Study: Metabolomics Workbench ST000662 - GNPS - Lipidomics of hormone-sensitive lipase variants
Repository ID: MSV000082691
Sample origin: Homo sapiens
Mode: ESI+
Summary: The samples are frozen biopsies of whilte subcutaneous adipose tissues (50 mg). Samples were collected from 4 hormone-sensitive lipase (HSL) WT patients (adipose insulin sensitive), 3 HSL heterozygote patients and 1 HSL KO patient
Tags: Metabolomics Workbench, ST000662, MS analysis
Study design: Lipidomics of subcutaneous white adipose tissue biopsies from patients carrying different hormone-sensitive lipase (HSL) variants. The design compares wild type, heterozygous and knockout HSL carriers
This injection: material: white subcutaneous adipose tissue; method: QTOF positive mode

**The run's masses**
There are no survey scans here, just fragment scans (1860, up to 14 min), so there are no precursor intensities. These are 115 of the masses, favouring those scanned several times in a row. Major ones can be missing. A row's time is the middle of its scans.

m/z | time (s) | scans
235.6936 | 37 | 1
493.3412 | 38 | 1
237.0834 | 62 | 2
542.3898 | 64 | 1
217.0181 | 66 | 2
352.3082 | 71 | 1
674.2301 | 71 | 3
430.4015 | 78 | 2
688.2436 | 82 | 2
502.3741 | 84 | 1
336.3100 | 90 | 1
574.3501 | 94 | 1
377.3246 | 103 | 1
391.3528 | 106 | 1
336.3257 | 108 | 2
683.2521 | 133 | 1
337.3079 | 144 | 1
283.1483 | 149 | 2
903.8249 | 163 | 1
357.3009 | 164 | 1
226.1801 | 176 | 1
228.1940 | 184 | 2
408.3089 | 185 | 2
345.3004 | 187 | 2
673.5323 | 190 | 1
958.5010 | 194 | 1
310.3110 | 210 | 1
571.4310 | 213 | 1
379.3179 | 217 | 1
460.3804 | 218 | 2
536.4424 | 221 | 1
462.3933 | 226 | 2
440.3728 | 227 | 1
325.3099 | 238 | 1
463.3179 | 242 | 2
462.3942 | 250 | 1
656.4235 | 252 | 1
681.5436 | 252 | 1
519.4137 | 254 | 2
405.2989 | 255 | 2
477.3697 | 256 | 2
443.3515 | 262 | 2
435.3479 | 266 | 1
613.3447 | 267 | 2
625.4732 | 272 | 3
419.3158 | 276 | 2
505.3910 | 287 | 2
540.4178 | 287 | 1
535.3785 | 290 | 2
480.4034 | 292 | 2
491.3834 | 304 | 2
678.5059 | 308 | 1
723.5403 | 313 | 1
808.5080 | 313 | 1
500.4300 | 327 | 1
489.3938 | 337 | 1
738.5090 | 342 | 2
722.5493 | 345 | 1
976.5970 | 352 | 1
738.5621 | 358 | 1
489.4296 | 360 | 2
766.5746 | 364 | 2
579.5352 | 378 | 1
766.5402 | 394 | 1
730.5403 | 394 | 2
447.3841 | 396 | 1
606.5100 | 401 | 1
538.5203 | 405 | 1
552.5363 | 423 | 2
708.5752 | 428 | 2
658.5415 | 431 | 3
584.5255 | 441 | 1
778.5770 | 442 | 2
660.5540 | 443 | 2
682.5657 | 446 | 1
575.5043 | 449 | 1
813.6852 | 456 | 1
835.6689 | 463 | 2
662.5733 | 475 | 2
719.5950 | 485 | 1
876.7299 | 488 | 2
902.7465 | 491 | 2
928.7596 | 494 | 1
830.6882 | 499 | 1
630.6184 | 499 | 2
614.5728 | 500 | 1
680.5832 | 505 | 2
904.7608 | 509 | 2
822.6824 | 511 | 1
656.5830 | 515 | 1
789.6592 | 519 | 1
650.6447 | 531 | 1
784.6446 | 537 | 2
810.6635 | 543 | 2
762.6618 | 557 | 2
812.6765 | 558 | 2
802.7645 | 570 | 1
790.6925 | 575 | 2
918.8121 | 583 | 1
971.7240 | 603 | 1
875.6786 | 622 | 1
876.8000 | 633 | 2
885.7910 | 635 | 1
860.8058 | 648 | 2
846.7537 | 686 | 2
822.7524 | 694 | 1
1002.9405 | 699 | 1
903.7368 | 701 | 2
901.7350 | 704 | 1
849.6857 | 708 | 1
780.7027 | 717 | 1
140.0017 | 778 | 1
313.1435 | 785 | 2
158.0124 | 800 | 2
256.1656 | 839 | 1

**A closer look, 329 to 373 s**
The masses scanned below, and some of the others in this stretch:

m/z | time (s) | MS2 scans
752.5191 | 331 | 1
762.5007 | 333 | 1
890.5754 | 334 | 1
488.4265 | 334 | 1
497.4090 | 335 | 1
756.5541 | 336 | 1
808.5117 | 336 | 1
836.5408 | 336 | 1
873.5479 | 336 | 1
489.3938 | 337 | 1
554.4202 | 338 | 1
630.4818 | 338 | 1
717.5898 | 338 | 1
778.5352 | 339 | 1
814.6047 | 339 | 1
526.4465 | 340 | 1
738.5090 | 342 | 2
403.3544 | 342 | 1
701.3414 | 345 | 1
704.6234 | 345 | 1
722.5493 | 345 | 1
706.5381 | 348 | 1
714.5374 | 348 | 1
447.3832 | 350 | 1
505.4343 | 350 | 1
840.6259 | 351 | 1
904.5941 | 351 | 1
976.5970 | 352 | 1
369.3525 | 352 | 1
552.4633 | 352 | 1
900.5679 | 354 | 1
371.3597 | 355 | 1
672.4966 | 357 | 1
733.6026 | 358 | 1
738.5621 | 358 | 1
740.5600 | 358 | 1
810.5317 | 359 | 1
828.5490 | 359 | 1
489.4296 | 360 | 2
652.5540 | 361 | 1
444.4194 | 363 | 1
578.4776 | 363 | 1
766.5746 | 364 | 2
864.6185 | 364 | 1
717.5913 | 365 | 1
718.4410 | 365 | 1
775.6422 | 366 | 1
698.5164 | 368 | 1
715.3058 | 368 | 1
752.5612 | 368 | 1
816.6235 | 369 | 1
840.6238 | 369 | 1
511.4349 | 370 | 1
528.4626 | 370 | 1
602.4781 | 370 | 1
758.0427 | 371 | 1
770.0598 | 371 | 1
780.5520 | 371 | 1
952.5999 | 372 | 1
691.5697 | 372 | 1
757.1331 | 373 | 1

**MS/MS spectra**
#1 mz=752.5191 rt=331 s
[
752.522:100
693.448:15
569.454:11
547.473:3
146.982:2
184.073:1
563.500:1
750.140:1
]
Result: Ion C40H76NNaO8P+, likely [M+Na]+ of C40H76NO8P; structure open. Likely class: Glycerophospholipids.
Assigned peaks: 146.982 C2H5NaO4P+; 693.448 C37H67NaO8P+ loss of C3H9N; 752.522 C40H76NNaO8P+ precursor

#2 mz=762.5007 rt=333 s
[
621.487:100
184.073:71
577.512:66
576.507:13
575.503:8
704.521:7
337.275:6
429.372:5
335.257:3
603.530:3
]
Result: Tentative composition C43H73NO8P+. Likely class: Glycerophospholipids.
Assigned peaks: 184.073 C5H15NO4P+; 337.275 C21H37O3+; 429.372 C29H49O2+; 575.503 C37H67O4+

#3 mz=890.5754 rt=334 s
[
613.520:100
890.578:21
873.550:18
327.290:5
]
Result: Ion C46H85NO13P+, likely [M+NH4]+ of C46H81O13P; structure open. Likely class: Glycerophospholipids.
Assigned peaks: 327.290 C20H39O3+; 613.520 C40H69O4+; 873.550 C46H82O13P+ loss of NH3; 890.578 C46H85NO13P+ precursor

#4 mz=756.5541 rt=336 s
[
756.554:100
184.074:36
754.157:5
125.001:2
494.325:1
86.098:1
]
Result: Level 3: PC 34:3 | C42H78NO8P | [M+H]+. Only the total of carbons and double bonds is known.
Assigned peaks: 125.001 C2H6O4P+; 184.074 C5H15NO4P+; 756.554 C42H79NO8P+ precursor

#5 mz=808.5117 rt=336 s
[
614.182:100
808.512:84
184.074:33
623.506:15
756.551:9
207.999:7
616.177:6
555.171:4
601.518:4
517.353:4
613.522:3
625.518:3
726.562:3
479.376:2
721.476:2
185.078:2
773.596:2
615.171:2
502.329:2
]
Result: The ion is C44H75NO10P+.

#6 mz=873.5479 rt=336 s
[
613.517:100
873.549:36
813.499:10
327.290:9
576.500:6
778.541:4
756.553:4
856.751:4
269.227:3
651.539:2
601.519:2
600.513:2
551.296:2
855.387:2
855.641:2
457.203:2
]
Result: Appears at about the same time as scan 3, and the two masses fit one molecule, C46H81O13P, as [M+NH4]+ there and [M+H]+ here. The ion is then C46H82O13P+.
Assigned peaks: 327.290 C20H39O3+; 613.517 C40H69O4+; 873.549 C46H82O13P+ precursor

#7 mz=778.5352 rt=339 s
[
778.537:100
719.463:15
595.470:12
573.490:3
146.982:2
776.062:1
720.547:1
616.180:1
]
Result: Elutes with scan 4, and the two masses fit one molecule, C42H78NO8P, as [M+H]+ there and [M+Na]+ here. The ion is then C42H78NNaO8P+.
Assigned peaks: 146.982 C2H5NaO4P+; 719.463 C39H69NaO8P+ loss of C3H9N; 778.537 C42H78NNaO8P+ precursor

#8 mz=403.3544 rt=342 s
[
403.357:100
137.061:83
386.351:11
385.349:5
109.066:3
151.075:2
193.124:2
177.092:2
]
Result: Ion C27H47O2+, likely [M+H]+ of C27H46O2; structure open. Likely class: Prenol lipids.
Possible structures for C27H46O2 [M+H]+ (probability): 0.19 delta-Tocopherol, Cc1cc(O)cc2c1OC(C)(CCCC(C)CCCC(C)CCCC(C)C)CC2; 0.08 CC1=CC(=O)C=C(CCC(C)CCCC(C)CCCC(C)CCCC(C)C)C1=O (in silico); 0.03 Cc1cc2c(cc1O)CCC(C)(CCCC(C)CCCC(C)CCCC(C)C)O2; 0.70 other
Assigned peaks: 137.061 C8H9O2+; 385.349 C27H45O+ loss of H2O; 403.357 C27H47O2+ precursor

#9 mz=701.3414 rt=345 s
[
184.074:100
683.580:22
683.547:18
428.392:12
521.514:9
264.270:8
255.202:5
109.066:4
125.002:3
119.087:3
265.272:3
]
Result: Tentative formulas, best first: C37H49F3N4O4P+, score 0.18.

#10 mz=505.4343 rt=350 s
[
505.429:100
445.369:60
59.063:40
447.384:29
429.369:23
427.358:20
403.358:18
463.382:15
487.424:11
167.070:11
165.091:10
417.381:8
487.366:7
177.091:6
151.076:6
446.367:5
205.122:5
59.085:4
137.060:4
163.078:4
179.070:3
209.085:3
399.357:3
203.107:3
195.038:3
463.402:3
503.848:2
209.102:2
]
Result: Losses from the precursor: H2O to 487.424. By mass alone: 59.085 C4H11+.

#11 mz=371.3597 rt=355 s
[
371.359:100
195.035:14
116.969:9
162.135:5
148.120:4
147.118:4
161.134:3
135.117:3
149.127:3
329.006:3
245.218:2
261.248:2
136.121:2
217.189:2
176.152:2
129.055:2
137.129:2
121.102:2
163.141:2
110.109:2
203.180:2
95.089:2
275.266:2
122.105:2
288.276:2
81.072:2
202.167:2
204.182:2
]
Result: By mass alone: 161.134 C12H17+, 147.118 C11H15+, 135.117 C10H15+, 121.102 C9H13+.

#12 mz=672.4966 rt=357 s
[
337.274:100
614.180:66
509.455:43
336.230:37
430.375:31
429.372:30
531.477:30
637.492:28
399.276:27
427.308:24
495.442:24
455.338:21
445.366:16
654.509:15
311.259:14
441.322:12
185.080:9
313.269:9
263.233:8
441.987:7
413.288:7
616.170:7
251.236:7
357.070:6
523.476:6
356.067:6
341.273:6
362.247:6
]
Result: Ion C37H71NO7P+, likely [M+H]+ of C37H70NO7P; structure open. Likely class: Glycerophospholipids.
Assigned peaks: 251.236 C17H31O+; 311.259 C19H35O3+; 336.230 C16H35NO4P+; 337.274 C21H37O3+; 362.247 C18H37NO4P+; 429.372 C29H49O2+; 495.442 C31H59O4+; 509.455 C32H61O4+; 523.476 C33H63O4+; 531.477 C35H63O3+

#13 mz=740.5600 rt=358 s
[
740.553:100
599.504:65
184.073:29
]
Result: Tentative formulas, best first: C42H79NO7P+, score 0.57; C49H74NO4+, score 0.09. The first would be C42H78NO7P as [M+H]+. Assuming C42H79NO7P+: assigned ions: 599.504 C39H67O4+, 184.073 C5H15NO4P+.

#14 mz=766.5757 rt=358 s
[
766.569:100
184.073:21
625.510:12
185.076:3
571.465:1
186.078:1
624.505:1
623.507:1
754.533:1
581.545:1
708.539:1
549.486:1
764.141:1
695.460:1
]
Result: Level 3: PC O-36:5 | C44H80NO7P | [M+H]+.
Assigned peaks: 184.073 C5H15NO4P+; 623.507 C41H67O4+; 766.569 C44H81NO7P+ precursor

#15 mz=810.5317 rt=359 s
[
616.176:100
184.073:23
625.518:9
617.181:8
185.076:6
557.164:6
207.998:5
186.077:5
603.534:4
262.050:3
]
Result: Tentative composition C44H77NO10P+. This scan alone may not settle the call.

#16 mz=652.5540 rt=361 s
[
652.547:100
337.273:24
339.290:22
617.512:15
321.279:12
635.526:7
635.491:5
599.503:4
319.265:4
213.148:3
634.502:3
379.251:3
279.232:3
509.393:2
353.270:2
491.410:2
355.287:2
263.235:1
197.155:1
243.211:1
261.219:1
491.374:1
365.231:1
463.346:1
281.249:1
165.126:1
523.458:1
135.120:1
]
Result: Tentative formulas, best first: C39H74NO6+, score 0.48. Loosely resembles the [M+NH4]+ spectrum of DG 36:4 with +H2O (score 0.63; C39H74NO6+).

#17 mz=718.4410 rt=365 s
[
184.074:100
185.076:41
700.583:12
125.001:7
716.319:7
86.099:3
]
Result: Tentative composition C38H66NNaO8P+.

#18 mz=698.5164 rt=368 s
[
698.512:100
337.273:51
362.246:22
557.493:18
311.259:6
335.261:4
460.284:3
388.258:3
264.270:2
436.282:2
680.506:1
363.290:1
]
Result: A weak lead: PE O-34:4, C39H72NO7P, [M+H]+.
Assigned peaks: 264.270 C18H34N+; 311.259 C19H35O3+; 337.273 C21H37O3+; 362.246 C18H37NO4P+; 460.284 C23H43NO6P+; 557.493 C37H65O3+; 698.512 C39H73NO7P+ precursor

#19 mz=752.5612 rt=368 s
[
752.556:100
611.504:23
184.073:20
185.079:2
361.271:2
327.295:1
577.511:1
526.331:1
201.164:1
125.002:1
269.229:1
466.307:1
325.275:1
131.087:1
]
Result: Tentative composition C43H79NO7P+.
Assigned peaks: 184.073 C5H15NO4P+; 752.556 C43H79NO7P+ precursor

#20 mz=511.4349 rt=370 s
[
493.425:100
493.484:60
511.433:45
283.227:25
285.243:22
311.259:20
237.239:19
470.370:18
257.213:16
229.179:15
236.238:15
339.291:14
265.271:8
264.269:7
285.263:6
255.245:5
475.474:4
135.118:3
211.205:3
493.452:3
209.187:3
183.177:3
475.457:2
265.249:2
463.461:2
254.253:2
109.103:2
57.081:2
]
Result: Tentative composition C31H59O5+.
Assigned peaks: 229.179 C13H25O3+; 257.213 C15H29O3+; 283.227 C17H31O3+; 285.243 C17H33O3+; 311.259 C19H35O3+; 339.291 C21H39O3+; 493.425 C31H57O4+ loss of H2O; 511.433 C31H59O5+ precursor

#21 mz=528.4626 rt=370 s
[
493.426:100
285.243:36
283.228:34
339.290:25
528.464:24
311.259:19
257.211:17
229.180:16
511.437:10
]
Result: diacylglycerol; DG 28:1; C31H58O5; [M+NH4]+. Sum composition; the individual chains are not resolved.
Assigned peaks: 229.180 C13H25O3+; 257.211 C15H29O3+; 283.228 C17H31O3+; 285.243 C17H33O3+; 311.259 C19H35O3+; 339.290 C21H39O3+; 493.426 C31H57O4+ loss of H2O + NH3; 511.437 C31H59O5+ loss of NH3; 528.464 C31H62NO5+ precursor

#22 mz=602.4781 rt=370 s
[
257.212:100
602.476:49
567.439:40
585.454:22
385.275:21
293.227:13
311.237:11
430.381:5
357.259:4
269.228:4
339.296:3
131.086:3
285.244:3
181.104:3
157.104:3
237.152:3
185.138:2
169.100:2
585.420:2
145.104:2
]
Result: [M+NH4]+ of DG 12:0_22:6, C37H60O5 (rule-based lipid annotation).
Assigned peaks: 257.212 C15H29O3+; 293.227 C22H29+; 311.237 C22H31O+; 385.275 C25H37O3+; 567.439 C37H59O4+ loss of H2O + NH3; 585.454 C37H61O5+ loss of NH3; 602.476 C37H64NO5+ precursor

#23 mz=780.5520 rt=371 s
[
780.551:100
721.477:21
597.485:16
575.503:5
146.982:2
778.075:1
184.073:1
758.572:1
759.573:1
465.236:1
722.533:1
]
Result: Ion C42H80NNaO8P+, likely [M+Na]+ of C42H80NO8P; structure open. Likely class: Glycerophospholipids.
Assigned peaks: 146.982 C2H5NaO4P+; 721.477 C39H71NaO8P+ loss of C3H9N; 780.551 C42H80NNaO8P+ precursor

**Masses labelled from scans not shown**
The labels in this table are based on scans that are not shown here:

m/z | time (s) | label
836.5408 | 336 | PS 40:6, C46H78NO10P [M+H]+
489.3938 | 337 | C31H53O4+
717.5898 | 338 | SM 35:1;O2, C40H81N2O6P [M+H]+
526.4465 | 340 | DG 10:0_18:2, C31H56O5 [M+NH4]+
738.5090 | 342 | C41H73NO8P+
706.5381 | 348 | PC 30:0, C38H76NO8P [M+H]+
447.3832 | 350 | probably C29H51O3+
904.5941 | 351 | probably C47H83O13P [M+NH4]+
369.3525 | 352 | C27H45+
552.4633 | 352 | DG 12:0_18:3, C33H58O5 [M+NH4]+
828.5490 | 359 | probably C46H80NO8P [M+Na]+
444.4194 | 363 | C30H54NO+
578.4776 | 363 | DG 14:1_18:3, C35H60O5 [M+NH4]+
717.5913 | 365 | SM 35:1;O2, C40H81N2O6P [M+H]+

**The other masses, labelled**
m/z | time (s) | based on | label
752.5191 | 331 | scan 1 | probably C40H76NO8P [M+Na]+
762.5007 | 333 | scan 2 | tentatively C43H73NO8P+
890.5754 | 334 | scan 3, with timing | probably [M+NH4]+ of the molecule that gives 873.5479 (C46H81O13P)
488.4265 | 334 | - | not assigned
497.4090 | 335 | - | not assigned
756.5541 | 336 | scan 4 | PC 34:3, C42H78NO8P [M+H]+
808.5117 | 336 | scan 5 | probably C44H75NO10P+
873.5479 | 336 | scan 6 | probably C46H81O13P [M+H]+
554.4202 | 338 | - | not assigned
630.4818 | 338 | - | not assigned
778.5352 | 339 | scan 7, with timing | probably [M+Na]+ of the molecule that gives 756.5541 (PC 34:3)
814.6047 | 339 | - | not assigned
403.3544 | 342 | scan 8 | probably C27H46O2 [M+H]+
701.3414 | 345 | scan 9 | not assigned
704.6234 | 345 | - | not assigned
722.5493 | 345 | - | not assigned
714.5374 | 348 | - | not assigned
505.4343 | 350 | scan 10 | not assigned
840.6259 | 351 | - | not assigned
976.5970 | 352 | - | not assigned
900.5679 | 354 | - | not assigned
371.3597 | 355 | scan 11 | not assigned
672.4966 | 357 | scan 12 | probably C37H70NO7P [M+H]+
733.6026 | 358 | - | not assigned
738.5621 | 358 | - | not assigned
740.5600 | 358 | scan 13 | not assigned
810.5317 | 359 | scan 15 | tentatively C44H77NO10P+
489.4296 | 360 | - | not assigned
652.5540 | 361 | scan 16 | not assigned
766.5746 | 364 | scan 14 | PC O-36:5, C44H80NO7P [M+H]+
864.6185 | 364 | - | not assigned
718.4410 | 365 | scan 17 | tentatively C38H66NNaO8P+
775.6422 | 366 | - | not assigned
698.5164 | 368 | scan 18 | tentatively PE O-34:4, C39H72NO7P [M+H]+
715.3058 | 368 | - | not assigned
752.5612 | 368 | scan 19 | tentatively C43H79NO7P+
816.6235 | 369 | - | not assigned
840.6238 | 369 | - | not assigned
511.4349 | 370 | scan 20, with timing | probably [M+H]+ of the molecule that gives 528.4626 (DG 28:1)
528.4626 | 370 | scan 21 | DG 28:1, C31H58O5 [M+NH4]+
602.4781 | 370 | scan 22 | DG 12:0_22:6, C37H60O5 [M+NH4]+
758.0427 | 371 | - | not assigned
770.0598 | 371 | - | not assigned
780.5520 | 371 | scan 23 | probably C42H80NO8P [M+Na]+
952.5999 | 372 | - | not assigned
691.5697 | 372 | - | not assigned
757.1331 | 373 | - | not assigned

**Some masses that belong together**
- At 336 s, 2 masses probably come from one molecule, PC 34:3 (C42H78NO8P): 756.5541 [M+H]+ and 778.5352 [M+Na]+.
- At 336 s, 2 masses probably come from one molecule, C46H81O13P: 873.5479 [M+H]+ and 890.5754 [M+NH4]+.
- At 370 s, 2 masses probably come from one molecule, DG 28:1 (C31H58O5): 528.4626 [M+NH4]+ and 511.4349 [M+H]+.